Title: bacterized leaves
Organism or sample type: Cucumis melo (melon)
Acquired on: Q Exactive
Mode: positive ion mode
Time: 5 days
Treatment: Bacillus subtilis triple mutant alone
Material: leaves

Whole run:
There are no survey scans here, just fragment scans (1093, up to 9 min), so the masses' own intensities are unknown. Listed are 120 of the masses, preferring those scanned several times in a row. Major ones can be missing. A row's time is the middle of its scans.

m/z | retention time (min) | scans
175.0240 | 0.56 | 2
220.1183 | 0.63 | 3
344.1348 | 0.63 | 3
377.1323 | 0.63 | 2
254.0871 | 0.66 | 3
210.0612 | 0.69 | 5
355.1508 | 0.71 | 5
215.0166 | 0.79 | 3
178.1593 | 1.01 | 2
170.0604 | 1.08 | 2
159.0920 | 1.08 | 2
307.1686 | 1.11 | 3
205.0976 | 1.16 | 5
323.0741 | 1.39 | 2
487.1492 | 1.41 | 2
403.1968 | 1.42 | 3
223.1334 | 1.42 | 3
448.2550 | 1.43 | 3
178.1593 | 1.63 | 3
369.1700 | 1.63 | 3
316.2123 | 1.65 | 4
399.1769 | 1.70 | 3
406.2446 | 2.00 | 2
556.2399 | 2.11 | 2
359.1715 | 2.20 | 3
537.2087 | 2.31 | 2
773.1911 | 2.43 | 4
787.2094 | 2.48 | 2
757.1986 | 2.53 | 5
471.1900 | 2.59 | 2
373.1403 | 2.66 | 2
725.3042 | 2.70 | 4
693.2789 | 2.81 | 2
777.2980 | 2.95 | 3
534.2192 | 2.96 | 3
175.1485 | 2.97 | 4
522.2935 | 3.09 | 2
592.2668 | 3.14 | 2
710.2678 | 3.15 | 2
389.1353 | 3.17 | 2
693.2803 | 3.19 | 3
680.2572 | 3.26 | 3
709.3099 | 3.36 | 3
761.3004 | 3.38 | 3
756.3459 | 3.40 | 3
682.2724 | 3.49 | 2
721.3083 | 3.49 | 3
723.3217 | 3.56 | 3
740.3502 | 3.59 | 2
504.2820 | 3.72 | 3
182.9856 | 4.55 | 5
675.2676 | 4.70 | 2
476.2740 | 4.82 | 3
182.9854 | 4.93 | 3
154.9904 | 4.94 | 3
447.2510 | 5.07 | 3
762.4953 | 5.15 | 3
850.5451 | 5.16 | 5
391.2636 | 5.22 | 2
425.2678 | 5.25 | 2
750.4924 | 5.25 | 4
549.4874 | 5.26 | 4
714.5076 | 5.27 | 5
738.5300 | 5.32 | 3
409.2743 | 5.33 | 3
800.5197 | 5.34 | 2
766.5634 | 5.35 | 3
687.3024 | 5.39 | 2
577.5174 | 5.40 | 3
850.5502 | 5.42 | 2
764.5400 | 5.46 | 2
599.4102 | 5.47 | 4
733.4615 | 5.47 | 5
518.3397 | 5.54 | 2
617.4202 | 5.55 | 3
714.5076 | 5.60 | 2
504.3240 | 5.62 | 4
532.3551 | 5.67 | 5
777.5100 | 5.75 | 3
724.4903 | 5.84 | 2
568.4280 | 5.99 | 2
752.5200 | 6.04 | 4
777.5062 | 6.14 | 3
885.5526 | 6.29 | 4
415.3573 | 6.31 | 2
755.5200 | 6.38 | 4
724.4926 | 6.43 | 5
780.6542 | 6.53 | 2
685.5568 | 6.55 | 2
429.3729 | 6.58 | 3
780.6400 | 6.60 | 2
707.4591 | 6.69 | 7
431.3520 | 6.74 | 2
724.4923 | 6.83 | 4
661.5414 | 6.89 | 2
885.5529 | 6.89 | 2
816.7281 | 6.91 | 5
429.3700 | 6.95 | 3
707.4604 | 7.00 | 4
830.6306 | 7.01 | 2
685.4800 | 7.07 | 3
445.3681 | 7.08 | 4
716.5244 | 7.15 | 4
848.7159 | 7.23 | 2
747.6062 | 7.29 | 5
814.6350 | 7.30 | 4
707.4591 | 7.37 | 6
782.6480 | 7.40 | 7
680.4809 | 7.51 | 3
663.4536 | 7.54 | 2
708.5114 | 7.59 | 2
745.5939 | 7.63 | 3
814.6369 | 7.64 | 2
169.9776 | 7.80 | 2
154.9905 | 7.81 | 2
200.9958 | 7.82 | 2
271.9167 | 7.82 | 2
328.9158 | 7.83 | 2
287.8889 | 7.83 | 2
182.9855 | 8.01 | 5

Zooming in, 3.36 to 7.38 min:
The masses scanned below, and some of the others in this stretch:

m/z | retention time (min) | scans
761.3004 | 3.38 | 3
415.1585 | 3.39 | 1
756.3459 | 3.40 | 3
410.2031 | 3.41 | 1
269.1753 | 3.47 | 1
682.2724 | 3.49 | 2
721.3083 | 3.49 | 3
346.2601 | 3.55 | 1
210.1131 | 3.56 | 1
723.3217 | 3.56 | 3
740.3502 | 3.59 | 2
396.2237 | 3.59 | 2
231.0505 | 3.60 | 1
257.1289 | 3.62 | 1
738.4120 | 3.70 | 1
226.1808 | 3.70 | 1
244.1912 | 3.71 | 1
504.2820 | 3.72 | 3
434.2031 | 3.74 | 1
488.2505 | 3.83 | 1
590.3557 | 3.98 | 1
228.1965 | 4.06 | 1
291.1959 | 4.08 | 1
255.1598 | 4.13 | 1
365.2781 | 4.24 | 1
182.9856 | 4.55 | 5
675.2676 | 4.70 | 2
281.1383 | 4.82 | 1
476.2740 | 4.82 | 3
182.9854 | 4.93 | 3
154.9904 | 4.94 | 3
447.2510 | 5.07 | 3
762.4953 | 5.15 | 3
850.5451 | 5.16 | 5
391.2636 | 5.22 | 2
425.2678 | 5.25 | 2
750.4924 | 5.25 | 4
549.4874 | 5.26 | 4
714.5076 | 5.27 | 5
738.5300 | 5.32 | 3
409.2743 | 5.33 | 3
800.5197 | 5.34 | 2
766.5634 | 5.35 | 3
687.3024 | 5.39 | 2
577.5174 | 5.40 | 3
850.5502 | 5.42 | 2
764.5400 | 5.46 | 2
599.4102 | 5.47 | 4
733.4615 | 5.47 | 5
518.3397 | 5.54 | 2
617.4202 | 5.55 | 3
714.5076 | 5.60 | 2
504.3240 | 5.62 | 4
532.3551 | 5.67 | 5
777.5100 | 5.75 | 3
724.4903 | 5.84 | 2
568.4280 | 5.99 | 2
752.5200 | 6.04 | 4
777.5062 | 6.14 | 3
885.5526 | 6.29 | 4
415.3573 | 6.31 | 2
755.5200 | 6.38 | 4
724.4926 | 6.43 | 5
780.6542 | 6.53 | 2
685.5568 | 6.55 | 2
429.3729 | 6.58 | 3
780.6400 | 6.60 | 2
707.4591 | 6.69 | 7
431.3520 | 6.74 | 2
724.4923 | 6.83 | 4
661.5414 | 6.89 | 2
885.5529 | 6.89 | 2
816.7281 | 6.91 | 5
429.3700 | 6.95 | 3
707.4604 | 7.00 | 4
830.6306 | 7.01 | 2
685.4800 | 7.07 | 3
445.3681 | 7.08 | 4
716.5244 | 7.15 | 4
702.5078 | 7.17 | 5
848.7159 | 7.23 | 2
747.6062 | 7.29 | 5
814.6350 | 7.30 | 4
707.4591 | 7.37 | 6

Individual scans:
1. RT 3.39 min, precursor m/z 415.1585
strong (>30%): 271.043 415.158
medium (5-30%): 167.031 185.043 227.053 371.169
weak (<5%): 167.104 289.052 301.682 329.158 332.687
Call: Likely formula C17H28O10 ([M+Na]+, ion C17H28NaO10+). Estimated probability 0.94.
Fragment ions:
- 415.158 C17H28NaO10+ precursor
- 371.169 C16H28NaO8+ (CO2 lost)
- 329.158 C14H26NaO7+ (C3H2O3 lost)
- 271.043 C9H12NaO8+ (C8H16O2 lost)
- 227.053 C8H12NaO6+ (C9H16O4 lost)
- 185.043 C6H10NaO5+
- 167.031 C6H8NaO4+
Candidates for C17H28O10 [M+Na]+, with the chance of each:
- 19% CCCCCCCC(=O)OC1OC(COC(=O)CC(=O)O)C(O)C(O)C1O (in silico)
- 81% other

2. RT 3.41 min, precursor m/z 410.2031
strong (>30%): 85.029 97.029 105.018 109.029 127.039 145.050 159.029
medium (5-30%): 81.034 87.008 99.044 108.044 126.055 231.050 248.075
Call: Elutes with scan 1, and the two masses fit one molecule, C17H28O10, as [M+Na]+ there and [M+NH4]+ here. The ion is then C17H32NO10+.
Fragment ions:
- 248.075 C9H14NO7+ (C8H18O3 lost)
- 159.029 C6H7O5+
- 145.050 C6H9O4+
- 127.039 C6H7O3+
- 109.029 C6H5O2+
- 105.018 C3H5O4+
- 99.044 C5H7O2+
- 97.029 C5H5O2+
- 87.008 C3H3O3+
- 85.029 C4H5O2+
- 81.034 C5H5O+
Candidates for C17H28O10 [M+NH4]+, with the chance of each:
- 19% CCCCCCCC(=O)OC1OC(COC(=O)CC(=O)O)C(O)C(O)C1O (in silico)
- 81% other

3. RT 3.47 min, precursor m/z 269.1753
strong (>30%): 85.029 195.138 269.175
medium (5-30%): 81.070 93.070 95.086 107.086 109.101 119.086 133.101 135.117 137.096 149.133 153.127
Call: Ion formula C15H25O4+; adduct and structure open. Estimated probability 0.99.
Fragment ions:
- 269.175 C15H25O4+ precursor
- 195.138 C12H19O2+ (C3H6O2 lost)
- 153.127 C10H17O+ (C5H8O3 lost)
- 149.133 C11H17+ (C4H8O4 lost)
- 137.096 C9H13O+ (C6H12O3 lost)
- 135.117 C10H15+ (C5H10O4 lost)
- 133.101 C10H13+ (C5H12O4 lost)
- 119.086 C9H11+ (C6H14O4 lost)
- 109.101 C8H13+ (C7H12O4 lost)
- 107.086 C8H11+ (C7H14O4 lost)
- 95.086 C7H11+ (C8H14O4 lost)
- 93.070 C7H9+ (C8H16O4 lost)
- 85.029 C4H5O2+ (C11H20O2 lost)
- 81.070 C6H9+ (C9H16O4 lost)

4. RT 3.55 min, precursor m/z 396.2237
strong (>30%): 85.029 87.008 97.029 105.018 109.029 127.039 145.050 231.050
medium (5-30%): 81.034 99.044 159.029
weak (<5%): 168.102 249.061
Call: Likely formula C17H30O9 ([M+NH4]+, ion C17H34NO9+). Estimated probability 1.00. Class: Fatty Acyls.
Fragment ions:
- 168.102 C9H14NO2+
- 159.029 C6H7O5+
- 145.050 C6H9O4+
- 127.039 C6H7O3+
- 109.029 C6H5O2+
- 105.018 C3H5O4+
- 99.044 C5H7O2+
- 97.029 C5H5O2+
- 87.008 C3H3O3+
- 85.029 C4H5O2+
- 81.034 C5H5O+
Candidates for C17H30O9 [M+NH4]+, with the chance of each:
- 17% CCCCCCCCOC1OC(COC(=O)CC(=O)O)C(O)C(O)C1O (in silico)
- 83% other

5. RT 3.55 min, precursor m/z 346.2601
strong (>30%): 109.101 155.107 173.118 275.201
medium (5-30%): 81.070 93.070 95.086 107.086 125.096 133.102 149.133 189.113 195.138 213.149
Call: Likely formula C18H32O5 ([M+NH4]+, ion C18H36NO5+). Estimated probability 0.99. Class: Fatty Acyls.
Fragment ions:
- 275.201 C18H27O2+
- 213.149 C12H21O3+ (C6H15NO2 lost)
- 189.113 C9H17O4+ (C9H19NO lost)
- 173.118 C9H17O3+ (C9H19NO2 lost)
- 155.107 C9H15O2+ (C9H21NO3 lost)
- 149.133 C11H17+
- 133.102 C10H13+
- 125.096 C8H13O+
- 109.101 C8H13+
- 107.086 C8H11+
- 95.086 C7H11+
- 93.070 C7H9+
- 81.070 C6H9+

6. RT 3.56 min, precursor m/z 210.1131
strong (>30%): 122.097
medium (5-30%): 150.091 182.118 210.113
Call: Likely formula C11H15NO3 ([M+H]+, ion C11H16NO3+). Estimated probability 1.00.
Fragment ions:
- 210.113 C11H16NO3+ precursor
- 182.118 C10H16NO2+ (CO lost)
- 150.091 C9H12NO+ (C2H4O2 lost)
- 122.097 C8H12N+ (C3H4O3 lost)
Candidates for C11H15NO3 [M+H]+, with the chance of each:
- 11% methyl 2-(3-formyl-2,5-dimethylpyrrol-1-yl)propanoate, COC(=O)C(C)n1c(C)cc(C=O)c1C
- 3% 2-(5-formyl-2,4-dimethyl-1H-pyrrol-3-yl)ethyl acetate, CC(=O)OCCc1c(C)[nH]c(C=O)c1C
- 86% other

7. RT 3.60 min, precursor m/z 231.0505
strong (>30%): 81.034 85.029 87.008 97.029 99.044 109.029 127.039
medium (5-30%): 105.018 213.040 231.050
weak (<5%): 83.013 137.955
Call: Ion formula C9H11O7+; adduct and structure open. Estimated probability 0.99.
Fragment ions:
- 231.050 C9H11O7+ precursor
- 213.040 C9H9O6+ (H2O lost)
- 127.039 C6H7O3+ (C3H4O4 lost)
- 109.029 C6H5O2+ (C3H6O5 lost)
- 105.018 C3H5O4+ (C6H6O3 lost)
- 99.044 C5H7O2+ (C4H4O5 lost)
- 97.029 C5H5O2+ (C4H6O5 lost)
- 87.008 C3H3O3+ (C6H8O4 lost)
- 85.029 C4H5O2+ (C5H6O5 lost)
- 81.034 C5H5O+ (C4H6O6 lost)

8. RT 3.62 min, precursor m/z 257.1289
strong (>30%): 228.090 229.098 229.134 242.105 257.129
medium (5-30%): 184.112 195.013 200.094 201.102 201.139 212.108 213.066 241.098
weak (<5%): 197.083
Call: Ion formula C15H17N2O2+; adduct and structure open. Estimated probability 1.00.
Fragment ions:
- 257.129 C15H17N2O2+ precursor
- 242.105 C14H14N2O2+•
- 241.098 C14H13N2O2+ (CH4 lost)
- 229.134 C14H17N2O+ (CO lost)
- 229.098 C13H13N2O2+ (C2H4 lost)
- 228.090 C13H12N2O2+•
- 213.066 C12H9N2O2+ (C3H8 lost)
- 212.108 C14H14NO+ (CH3NO lost)
- 201.139 C13H17N2+ (C2O2 lost)
- 201.102 C12H13N2O+ (C3H4O lost)
- 200.094 C12H12N2O+•
- 184.112 C13H14N+ (C2H3NO2 lost)

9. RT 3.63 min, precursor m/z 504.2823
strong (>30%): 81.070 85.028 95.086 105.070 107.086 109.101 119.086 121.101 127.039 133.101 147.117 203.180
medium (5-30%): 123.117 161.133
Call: Likely formula C24H38O10 ([M+NH4]+, ion C24H42NO10+). Estimated probability 0.99. Class: Prenol lipids.
Fragment ions:
- 203.180 C15H23+
- 161.133 C12H17+
- 147.117 C11H15+
- 133.101 C10H13+
- 127.039 C6H7O3+
- 123.117 C9H15+
- 121.101 C9H13+
- 119.086 C9H11+
- 109.101 C8H13+
- 107.086 C8H11+
- 105.070 C8H9+
- 95.086 C7H11+
- 85.028 C4H5O2+
- 81.070 C6H9+

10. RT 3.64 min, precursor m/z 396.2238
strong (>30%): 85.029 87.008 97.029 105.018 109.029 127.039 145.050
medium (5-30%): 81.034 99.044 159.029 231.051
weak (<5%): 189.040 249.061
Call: Likely formula C17H30O9 ([M+NH4]+, ion C17H34NO9+). Estimated probability 1.00. Class: Fatty Acyls.
Fragment ions:
- 159.029 C6H7O5+
- 145.050 C6H9O4+
- 127.039 C6H7O3+
- 109.029 C6H5O2+
- 105.018 C3H5O4+
- 99.044 C5H7O2+
- 97.029 C5H5O2+
- 87.008 C3H3O3+
- 85.029 C4H5O2+
- 81.034 C5H5O+
Candidates for C17H30O9 [M+NH4]+, with the chance of each:
- 17% CCCCCCCCOC1OC(COC(=O)CC(=O)O)C(O)C(O)C1O (in silico)
- 83% other

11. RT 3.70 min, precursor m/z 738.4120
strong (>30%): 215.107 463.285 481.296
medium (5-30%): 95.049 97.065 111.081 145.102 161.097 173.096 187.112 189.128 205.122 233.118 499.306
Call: Tentative: Cucurbitacin B 2-O-beta-D-glucoside (C38H56O13, [M+NH4]+), CC(=O)OC(C)(C)C=CC(=O)C(C)(O)C1C(O)CC2(C)C3CC=C4C(CC(OC5OC(CO)C(O)C(O)C5O)C(=O)C4(C)C)C3(C)C(=O)CC12C, or a close isomer. (Steroids and steroid derivatives).
Fragment ions:
- 481.296 C30H41O5+
- 189.128 C13H17O+
- 187.112 C13H15O+
- 161.097 C11H13O+
- 145.102 C11H13+
- 111.081 C7H11O+
- 97.065 C6H9O+
- 95.049 C6H7O+

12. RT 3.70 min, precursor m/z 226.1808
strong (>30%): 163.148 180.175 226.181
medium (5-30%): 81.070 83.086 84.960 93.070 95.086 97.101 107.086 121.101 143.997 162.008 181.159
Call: Ion formula C13H24NO2+; adduct and structure open. Estimated probability 1.00.
Fragment ions:
- 226.181 C13H24NO2+ precursor
- 181.159 C12H21O+ (CH3NO lost)
- 180.175 C12H22N+ (CH2O2 lost)
- 163.148 C12H19+ (CH5NO2 lost)
- 121.101 C9H13+ (C4H11NO2 lost)
- 107.086 C8H11+ (C5H13NO2 lost)
- 97.101 C7H13+ (C6H11NO2 lost)
- 95.086 C7H11+ (C6H13NO2 lost)
- 93.070 C7H9+ (C6H15NO2 lost)
- 83.086 C6H11+ (C7H13NO2 lost)
- 81.070 C6H9+ (C7H15NO2 lost)
Candidates, with the chance of each:
- 7% 13-amino-13-oxotridecanoic acid, NC(=O)CCCCCCCCCCCC(=O)O as [M+H-H2O]+ (in silico)
- 4% 12-cyanododecanoic acid, N#CCCCCCCCCCCCC(=O)O as [M+H]+
- 89% other

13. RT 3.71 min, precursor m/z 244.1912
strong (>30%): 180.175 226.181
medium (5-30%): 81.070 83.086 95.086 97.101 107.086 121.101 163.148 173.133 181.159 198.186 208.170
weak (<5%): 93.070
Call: Likely formula C13H25NO3 ([M+H]+, ion C13H26NO3+). Estimated probability 0.99. Class: Fatty Acyls.
Fragment ions:
- 226.181 C13H24NO2+ (H2O lost)
- 208.170 C13H22NO+ (2 H2O lost)
- 198.186 C12H24NO+ (CH2O2 lost)
- 181.159 C12H21O+ (CH5NO2 lost)
- 180.175 C12H22N+ (CH2O2 + H2O lost)
- 173.133 C13H17+
- 163.148 C12H19+
- 121.101 C9H13+
- 107.086 C8H11+
- 97.101 C7H13+ (C6H13NO3 lost)
- 95.086 C7H11+ (C6H15NO3 lost)
- 83.086 C6H11+ (C7H15NO3 lost)
- 81.070 C6H9+ (C7H17NO3 lost)
Candidates for C13H25NO3 [M+H]+, with the chance of each:
- 21% 13-amino-13-oxotridecanoic acid, NC(=O)CCCCCCCCCCCC(=O)O (in silico)
- 79% other

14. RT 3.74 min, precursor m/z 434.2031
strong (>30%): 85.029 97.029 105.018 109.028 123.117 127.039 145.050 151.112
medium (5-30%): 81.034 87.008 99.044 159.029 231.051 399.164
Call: Likely formula C19H28O10 ([M+NH4]+, ion C19H32NO10+). Estimated probability 1.00.
Fragment ions:
- 399.164 C19H27O9+ (H2O + NH3 lost)
- 231.051 C9H11O7+
- 159.029 C6H7O5+
- 151.112 C10H15O+
- 145.050 C6H9O4+
- 127.039 C6H7O3+
- 123.117 C9H15+
- 109.028 C6H5O2+
- 105.018 C3H5O4+
- 99.044 C5H7O2+
- 97.029 C5H5O2+
- 87.008 C3H3O3+
- 85.029 C4H5O2+
- 81.034 C5H5O+

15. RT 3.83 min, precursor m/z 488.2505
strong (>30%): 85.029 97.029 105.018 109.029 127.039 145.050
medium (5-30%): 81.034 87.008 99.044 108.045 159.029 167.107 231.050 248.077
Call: Likely formula C23H34O10 ([M+NH4]+, ion C23H38NO10+). Estimated probability 0.90.
Fragment ions:
- 248.077 C9H14NO7+
- 231.050 C9H11O7+
- 167.107 C10H15O2+
- 159.029 C6H7O5+
- 145.050 C6H9O4+
- 127.039 C6H7O3+
- 109.029 C6H5O2+
- 105.018 C3H5O4+
- 99.044 C5H7O2+
- 97.029 C5H5O2+
- 87.008 C3H3O3+
- 85.029 C4H5O2+
- 81.034 C5H5O+
Candidates for C23H34O10 [M+NH4]+, with the chance of each:
- 10% CC(C)(C)c1cc(OC2OC(COC(=O)CC(=O)O)C(O)C(O)C2O)cc(C(C)(C)C)c1O (in silico)
- 90% other

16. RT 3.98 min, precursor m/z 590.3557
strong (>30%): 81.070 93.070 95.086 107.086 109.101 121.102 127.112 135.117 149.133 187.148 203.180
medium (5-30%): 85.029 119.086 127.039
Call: Likely formula C29H48O11 ([M+NH4]+, ion C29H52NO11+). Estimated probability 0.81.
Fragment ions:
- 203.180 C15H23+
- 187.148 C14H19+
- 149.133 C11H17+
- 135.117 C10H15+
- 127.112 C8H15O+
- 127.039 C6H7O3+
- 121.102 C9H13+
- 119.086 C9H11+
- 109.101 C8H13+
- 107.086 C8H11+
- 95.086 C7H11+
- 93.070 C7H9+
- 85.029 C4H5O2+
- 81.070 C6H9+

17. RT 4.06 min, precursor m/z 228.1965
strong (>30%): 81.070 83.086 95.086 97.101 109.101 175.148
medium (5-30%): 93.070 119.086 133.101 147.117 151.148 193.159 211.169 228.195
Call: Ion formula C13H26NO2+; adduct and structure open. Estimated probability 1.00. Class: Fatty Acyls.
Fragment ions:
- 228.195 C13H26NO2+ precursor
- 211.169 C13H23O2+ (NH3 lost)
- 193.159 C13H21O+ (H2O + NH3 lost)
- 175.148 C13H19+ (2 H2O + NH3 lost)
- 151.148 C11H19+ (C2H7NO2 lost)
- 147.117 C11H15+
- 133.101 C10H13+
- 119.086 C9H11+
- 109.101 C8H13+ (C5H13NO2 lost)
- 97.101 C7H13+ (C6H13NO2 lost)
- 95.086 C7H11+ (C6H15NO2 lost)
- 93.070 C7H9+
- 83.086 C6H11+ (C7H15NO2 lost)
- 81.070 C6H9+ (C7H17NO2 lost)

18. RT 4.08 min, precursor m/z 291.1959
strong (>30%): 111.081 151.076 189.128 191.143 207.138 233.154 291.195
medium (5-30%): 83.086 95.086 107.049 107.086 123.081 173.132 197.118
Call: Ion formula C18H27O3+; adduct and structure open. Estimated probability 0.99.
Fragment ions:
- 291.195 C18H27O3+ precursor
- 233.154 C15H21O2+ (C3H6O lost)
- 207.138 C13H19O2+ (C5H8O lost)
- 197.118 C11H17O3+ (C7H10 lost)
- 191.143 C13H19O+ (C5H8O2 lost)
- 189.128 C13H17O+ (C5H10O2 lost)
- 173.132 C13H17+ (C5H10O3 lost)
- 151.076 C9H11O2+ (C9H16O lost)
- 123.081 C8H11O+ (C10H16O2 lost)
- 111.081 C7H11O+ (C11H16O2 lost)
- 107.086 C8H11+ (C10H16O3 lost)
- 107.049 C7H7O+ (C11H20O2 lost)
- 95.086 C7H11+ (C11H16O3 lost)
- 83.086 C6H11+

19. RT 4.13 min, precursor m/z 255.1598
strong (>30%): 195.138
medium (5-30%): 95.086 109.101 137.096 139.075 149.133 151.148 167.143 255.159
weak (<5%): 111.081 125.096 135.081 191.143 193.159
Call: Likely formula C14H22O4 ([M+H]+, ion C14H23O4+). Estimated probability 0.91.
Fragment ions:
- 255.159 C14H23O4+ precursor
- 195.138 C12H19O2+ (C2H4O2 lost)
- 193.159 C13H21O+ (CH2O3 lost)
- 191.143 C13H19O+ (CH2O2 + H2O lost)
- 167.143 C11H19O+ (C3H4O3 lost)
- 151.148 C11H19+ (C3H4O4 lost)
- 149.133 C11H17+ (C3H6O4 lost)
- 139.075 C8H11O2+ (C6H12O2 lost)
- 137.096 C9H13O+ (C5H10O3 lost)
- 135.081 C9H11O+ (C5H12O3 lost)
- 125.096 C8H13O+ (C6H10O3 lost)
- 109.101 C8H13+ (C6H10O4 lost)
- 95.086 C7H11+ (C7H12O4 lost)

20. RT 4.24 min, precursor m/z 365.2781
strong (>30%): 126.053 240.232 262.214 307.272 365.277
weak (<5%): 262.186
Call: Lauramidopropyl betaine, CCCCCCCCCCCC(=O)NCCC[N+](C)(C)CC(=O)[O-] or a close isomer (C19H38N2O3, [M+Na]+). Estimated probability 0.94. Class: Carboxylic acids and derivatives.
Fragment ions:
- 365.277 C19H38N2NaO3+ precursor
- 307.272 C17H36N2NaO+ (C2H2O2 lost)
- 262.214 C15H29NNaO+ (C4H9NO2 lost)
- 240.232 C15H30NO+ (C4H8NNaO2 lost)
- 126.053 C4H9NNaO2+

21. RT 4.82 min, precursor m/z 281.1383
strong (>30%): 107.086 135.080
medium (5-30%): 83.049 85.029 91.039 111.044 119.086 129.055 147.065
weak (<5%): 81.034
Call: Ion formula C15H21O5+; adduct and structure open. Estimated probability 0.99.
Fragment ions:
- 147.065 C6H11O4+ (C9H10O lost)
- 135.080 C9H11O+ (C6H10O4 lost)
- 129.055 C6H9O3+ (C9H12O2 lost)
- 119.086 C9H11+ (C6H10O5 lost)
- 111.044 C6H7O2+ (C9H14O3 lost)
- 107.086 C8H11+ (C7H10O5 lost)
- 91.039 C3H7O3+ (C12H14O2 lost)
- 85.029 C4H5O2+ (C11H16O3 lost)
- 83.049 C5H7O+ (C10H14O4 lost)
Candidates for C15H22O6 [M+H-H2O]+, with the chance of each:
- 9% Cc1ccc(C2OC(CO)C(O)C(C(O)CO)O2)cc1C
- 5% Cc1ccc(C2OCC(O)C(C(O)C(O)CO)O2)c(C)c1
- 86% other

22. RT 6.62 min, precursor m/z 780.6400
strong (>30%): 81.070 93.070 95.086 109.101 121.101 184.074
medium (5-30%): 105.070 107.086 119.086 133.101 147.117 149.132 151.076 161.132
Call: By mass alone: 161.132 C12H17+, 149.132 C11H17+, 147.117 C11H15+, 133.101 C10H13+, 121.101 C9H13+, 119.086 C9H11+, 109.101 C8H13+, 107.086 C8H11+, 105.070 C8H9+, 95.086 C7H11+, 93.070 C7H9+, 81.070 C6H9+.

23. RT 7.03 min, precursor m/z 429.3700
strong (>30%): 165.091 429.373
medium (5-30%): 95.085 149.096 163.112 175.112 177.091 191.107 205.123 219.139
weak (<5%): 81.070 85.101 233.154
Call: Ion formula C29H49O2+; adduct and structure open. Estimated probability 0.98. Class: Prenol lipids.
Fragment ions:
- 429.373 C29H49O2+ precursor
- 219.139 C14H19O2+
- 205.123 C13H17O2+
- 191.107 C12H15O2+
- 177.091 C11H13O2+
- 175.112 C12H15O+
- 165.091 C10H13O2+
- 163.112 C11H15O+
- 149.096 C10H13O+
- 95.085 C7H11+
- 85.101 C6H13+
Candidates for C29H48O2 [M+H]+, with the chance of each:
- 26% Cc1c(C)c2c(c(C)c1O)CCC(C)(C=CCC(C)CCCC(C)CCCC(C)C)O2
- 74% other

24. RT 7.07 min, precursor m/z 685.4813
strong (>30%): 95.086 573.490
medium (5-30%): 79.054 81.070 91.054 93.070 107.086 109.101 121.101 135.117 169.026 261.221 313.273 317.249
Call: Likely formula C38H69O8P ([M+H]+, ion C38H70O8P+). Estimated probability 0.99. Class: Glycerophospholipids.
Fragment ions:
- 573.490 C37H65O4+ (CH5O4P lost)
- 317.249 C21H33O2+
- 313.273 C19H37O3+
- 261.221 C18H29O+
- 169.026 C4H10O5P+
- 135.117 C10H15+
- 121.101 C9H13+
- 109.101 C8H13+
- 107.086 C8H11+
- 95.086 C7H11+
- 93.070 C7H9+
- 91.054 C7H7+
- 81.070 C6H9+
- 79.054 C6H7+

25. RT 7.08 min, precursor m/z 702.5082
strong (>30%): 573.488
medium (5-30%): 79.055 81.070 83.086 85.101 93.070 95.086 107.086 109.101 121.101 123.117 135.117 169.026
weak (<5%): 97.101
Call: Ion formula C38H73NO8P+; adduct and structure open. Estimated probability 0.99. Class: Glycerophospholipids.
Fragment ions:
- 573.488 C37H65O4+
- 169.026 C4H10O5P+
- 135.117 C10H15+
- 123.117 C9H15+
- 121.101 C9H13+
- 109.101 C8H13+
- 107.086 C8H11+
- 97.101 C7H13+
- 95.086 C7H11+
- 93.070 C7H9+
- 85.101 C6H13+
- 83.086 C6H11+
- 81.070 C6H9+
- 79.055 C6H7+

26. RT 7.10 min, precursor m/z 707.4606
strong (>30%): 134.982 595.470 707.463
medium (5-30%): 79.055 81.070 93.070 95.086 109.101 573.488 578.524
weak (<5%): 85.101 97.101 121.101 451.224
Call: Appears at about the same time as scan 24, and the two masses fit one molecule, C38H69O8P, as [M+H]+ there and [M+Na]+ here. That would make the ion C38H69NaO8P+.
Fragment ions:
- 707.463 C38H69NaO8P+ precursor
- 134.982 CH5NaO4P+
- 109.101 C8H13+
- 95.086 C7H11+
- 93.070 C7H9+
- 81.070 C6H9+
- 79.055 C6H7+

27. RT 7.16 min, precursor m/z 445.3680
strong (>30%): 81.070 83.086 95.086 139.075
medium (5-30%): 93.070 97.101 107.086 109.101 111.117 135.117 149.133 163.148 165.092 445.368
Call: Ion formula C29H49O3+; adduct and structure open. Estimated probability 0.98.
Fragment ions:
- 445.368 C29H49O3+ precursor
- 165.092 C10H13O2+
- 163.148 C12H19+
- 149.133 C11H17+
- 139.075 C8H11O2+
- 135.117 C10H15+
- 111.117 C8H15+
- 109.101 C8H13+
- 107.086 C8H11+
- 97.101 C7H13+
- 95.086 C7H11+
- 93.070 C7H9+
- 83.086 C6H11+
- 81.070 C6H9+
Candidates for C29H48O3 [M+H]+, with the chance of each:
- 8% Cc1c(C)c2c(c(C=O)c1O)CCC(C)(CCCC(C)CCCC(C)CCCC(C)C)O2
- 4% CC(=CCC1=C(C)C(=O)C2(C)OC2(C)C1=O)CCCC(C)CCCC(C)CCCC(C)C
- 88% other

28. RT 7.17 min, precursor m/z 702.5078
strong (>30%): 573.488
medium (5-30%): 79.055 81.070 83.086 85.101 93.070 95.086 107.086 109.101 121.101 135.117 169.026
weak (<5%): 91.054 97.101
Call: Ion formula C38H73NO8P+; adduct and structure open. Estimated probability 0.99. Class: Glycerophospholipids.
Fragment ions:
- 573.488 C37H65O4+
- 169.026 C4H10O5P+
- 135.117 C10H15+
- 121.101 C9H13+
- 109.101 C8H13+
- 107.086 C8H11+
- 97.101 C7H13+
- 95.086 C7H11+
- 93.070 C7H9+
- 91.054 C7H7+
- 85.101 C6H13+
- 83.086 C6H11+
- 81.070 C6H9+
- 79.055 C6H7+

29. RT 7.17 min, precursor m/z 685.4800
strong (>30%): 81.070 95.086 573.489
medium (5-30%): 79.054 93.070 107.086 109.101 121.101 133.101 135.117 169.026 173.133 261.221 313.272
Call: Likely formula C38H69O8P ([M+H]+, ion C38H70O8P+). Estimated probability 0.98. Class: Glycerophospholipids.
Fragment ions:
- 573.489 C37H65O4+ (CH5O4P lost)
- 261.221 C18H29O+
- 173.133 C13H17+
- 169.026 C4H10O5P+
- 135.117 C10H15+
- 133.101 C10H13+
- 121.101 C9H13+
- 109.101 C8H13+
- 107.086 C8H11+
- 95.086 C7H11+
- 93.070 C7H9+
- 81.070 C6H9+
- 79.054 C6H7+

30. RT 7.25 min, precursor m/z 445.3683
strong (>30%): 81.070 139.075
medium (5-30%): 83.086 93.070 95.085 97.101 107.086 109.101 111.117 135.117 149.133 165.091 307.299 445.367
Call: Ion formula C29H49O3+; adduct and structure open. Estimated probability 0.98.
Fragment ions:
- 445.367 C29H49O3+ precursor
- 307.299 C21H39O+ (C8H10O2 lost)
- 165.091 C10H13O2+
- 149.133 C11H17+
- 139.075 C8H11O2+
- 135.117 C10H15+
- 111.117 C8H15+
- 109.101 C8H13+
- 107.086 C8H11+
- 97.101 C7H13+
- 95.085 C7H11+
- 93.070 C7H9+
- 83.086 C6H11+
- 81.070 C6H9+
Candidates for C29H48O3 [M+H]+, with the chance of each:
- 8% Cc1c(C)c2c(c(C=O)c1O)CCC(C)(CCCC(C)CCCC(C)CCCC(C)C)O2
- 4% CC(=CCC1=C(C)C(=O)C2(C)OC2(C)C1=O)CCCC(C)CCCC(C)CCCC(C)C
- 88% other

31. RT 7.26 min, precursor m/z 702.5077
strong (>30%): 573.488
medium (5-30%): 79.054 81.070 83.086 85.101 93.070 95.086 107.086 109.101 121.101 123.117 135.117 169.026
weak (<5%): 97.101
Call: Ion formula C38H73NO8P+; adduct and structure open. Estimated probability 0.99. Class: Glycerophospholipids.
Fragment ions:
- 573.488 C37H65O4+
- 169.026 C4H10O5P+
- 135.117 C10H15+
- 123.117 C9H15+
- 121.101 C9H13+
- 109.101 C8H13+
- 107.086 C8H11+
- 97.101 C7H13+
- 95.086 C7H11+
- 93.070 C7H9+
- 85.101 C6H13+
- 83.086 C6H11+
- 81.070 C6H9+
- 79.054 C6H7+

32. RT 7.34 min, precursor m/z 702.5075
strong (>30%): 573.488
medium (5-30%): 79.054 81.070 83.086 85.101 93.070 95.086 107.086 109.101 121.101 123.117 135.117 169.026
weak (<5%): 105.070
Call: Ion formula C38H73NO8P+; adduct and structure open. Estimated probability 0.99. Class: Glycerophospholipids.
Fragment ions:
- 573.488 C37H65O4+
- 169.026 C4H10O5P+
- 135.117 C10H15+
- 123.117 C9H15+
- 121.101 C9H13+
- 109.101 C8H13+
- 107.086 C8H11+
- 105.070 C8H9+
- 95.086 C7H11+
- 93.070 C7H9+
- 85.101 C6H13+
- 83.086 C6H11+
- 81.070 C6H9+
- 79.054 C6H7+

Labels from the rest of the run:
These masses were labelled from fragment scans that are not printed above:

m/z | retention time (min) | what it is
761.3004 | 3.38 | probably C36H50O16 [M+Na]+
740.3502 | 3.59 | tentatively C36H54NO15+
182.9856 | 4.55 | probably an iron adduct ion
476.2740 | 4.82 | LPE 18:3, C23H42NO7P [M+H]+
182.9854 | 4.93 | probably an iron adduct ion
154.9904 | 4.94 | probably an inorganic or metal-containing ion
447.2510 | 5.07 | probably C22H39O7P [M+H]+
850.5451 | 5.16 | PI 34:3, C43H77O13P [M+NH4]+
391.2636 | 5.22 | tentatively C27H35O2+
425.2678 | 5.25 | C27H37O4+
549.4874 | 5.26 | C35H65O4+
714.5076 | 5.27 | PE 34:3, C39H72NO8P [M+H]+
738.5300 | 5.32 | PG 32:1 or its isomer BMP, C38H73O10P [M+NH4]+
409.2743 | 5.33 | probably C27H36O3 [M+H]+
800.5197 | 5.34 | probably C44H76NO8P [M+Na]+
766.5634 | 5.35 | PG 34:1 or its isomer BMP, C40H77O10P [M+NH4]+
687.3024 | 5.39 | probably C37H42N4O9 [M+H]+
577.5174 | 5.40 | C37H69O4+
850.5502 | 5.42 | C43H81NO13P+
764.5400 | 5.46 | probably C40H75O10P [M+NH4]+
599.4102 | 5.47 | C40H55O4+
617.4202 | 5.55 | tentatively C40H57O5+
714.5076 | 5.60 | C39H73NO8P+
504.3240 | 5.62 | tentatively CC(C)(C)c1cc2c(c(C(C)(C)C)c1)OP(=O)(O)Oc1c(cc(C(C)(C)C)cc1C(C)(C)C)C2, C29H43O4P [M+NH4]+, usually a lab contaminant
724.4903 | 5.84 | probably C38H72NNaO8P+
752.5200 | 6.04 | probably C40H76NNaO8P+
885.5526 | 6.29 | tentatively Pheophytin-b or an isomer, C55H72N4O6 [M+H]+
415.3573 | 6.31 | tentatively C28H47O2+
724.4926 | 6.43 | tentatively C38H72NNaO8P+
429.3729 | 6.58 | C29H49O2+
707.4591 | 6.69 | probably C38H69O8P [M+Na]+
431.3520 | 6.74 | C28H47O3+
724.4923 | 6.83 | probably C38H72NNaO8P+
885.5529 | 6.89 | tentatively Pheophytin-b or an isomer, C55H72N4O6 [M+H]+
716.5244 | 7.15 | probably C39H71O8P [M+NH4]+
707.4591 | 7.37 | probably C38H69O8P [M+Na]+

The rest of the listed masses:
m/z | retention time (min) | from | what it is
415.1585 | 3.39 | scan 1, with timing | probably [M+Na]+ of the molecule that gives 410.2031 (C17H28O10)
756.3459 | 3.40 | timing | probably [M+NH4]+ of the molecule that gives 761.3004 (C36H50O16)
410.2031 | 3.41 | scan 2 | probably C17H28O10 [M+NH4]+
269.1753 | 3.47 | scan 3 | C15H25O4+
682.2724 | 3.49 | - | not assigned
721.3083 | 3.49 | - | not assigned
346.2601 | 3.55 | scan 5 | probably C18H32O5 [M+NH4]+
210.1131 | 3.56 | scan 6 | probably C11H15NO3 [M+H]+
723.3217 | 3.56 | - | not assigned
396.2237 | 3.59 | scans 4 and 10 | probably C17H30O9 [M+NH4]+
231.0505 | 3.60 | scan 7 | C9H11O7+
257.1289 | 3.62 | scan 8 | C15H17N2O2+
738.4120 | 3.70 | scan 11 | tentatively Cucurbitacin B 2-O-beta-D-glucoside or an isomer, C38H56O13 [M+NH4]+
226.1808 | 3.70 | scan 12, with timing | probably [M+H-H2O]+ of the molecule that gives 244.1912 (C13H25NO3)
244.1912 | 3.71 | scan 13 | probably C13H25NO3 [M+H]+
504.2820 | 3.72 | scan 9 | probably C24H38O10 [M+NH4]+
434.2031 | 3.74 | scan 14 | probably C19H28O10 [M+NH4]+
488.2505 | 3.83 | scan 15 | probably C23H34O10 [M+NH4]+
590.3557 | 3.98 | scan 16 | probably C29H48O11 [M+NH4]+
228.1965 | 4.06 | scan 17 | C13H26NO2+
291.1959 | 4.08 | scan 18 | C18H27O3+
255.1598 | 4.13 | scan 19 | probably C14H22O4 [M+H]+
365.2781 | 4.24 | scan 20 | Lauramidopropyl betaine or an isomer, C19H38N2O3 [M+Na]+, usually a lab contaminant
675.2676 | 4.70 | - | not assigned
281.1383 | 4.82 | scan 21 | C15H21O5+
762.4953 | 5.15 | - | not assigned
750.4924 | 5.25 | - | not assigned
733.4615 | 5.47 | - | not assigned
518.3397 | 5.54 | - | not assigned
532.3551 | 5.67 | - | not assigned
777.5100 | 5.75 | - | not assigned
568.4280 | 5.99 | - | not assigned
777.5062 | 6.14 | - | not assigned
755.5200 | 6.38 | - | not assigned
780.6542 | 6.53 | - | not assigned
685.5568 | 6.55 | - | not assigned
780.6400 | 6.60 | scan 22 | not assigned
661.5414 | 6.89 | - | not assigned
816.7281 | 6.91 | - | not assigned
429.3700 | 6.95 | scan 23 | C29H49O2+
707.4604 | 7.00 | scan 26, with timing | probably [M+Na]+ of the molecule that gives 685.4800 (C38H69O8P)
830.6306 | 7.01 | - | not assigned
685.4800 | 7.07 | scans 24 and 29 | probably C38H69O8P [M+H]+
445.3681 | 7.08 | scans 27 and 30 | C29H49O3+
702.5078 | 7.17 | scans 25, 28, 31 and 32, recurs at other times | C38H73NO8P+ (perhaps background, or a peak's tail)
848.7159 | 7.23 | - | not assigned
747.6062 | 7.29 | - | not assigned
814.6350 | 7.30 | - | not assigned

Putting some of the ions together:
- At 3.38 min, 2 masses probably come from one molecule, C36H50O16: 761.3004 [M+Na]+ and 756.3459 [M+NH4]+.
- At 3.41 min, 2 masses probably come from one molecule, C17H28O10: 410.2031 [M+NH4]+ and 415.1585 [M+Na]+.
- At 3.71 min, 2 masses probably come from one molecule, C13H25NO3: 244.1912 [M+H]+ and 226.1808 [M+H-H2O]+.
- At 7.07 min, 2 masses probably come from one molecule, C38H69O8P: 685.4800 [M+H]+ and 707.4604 [M+Na]+.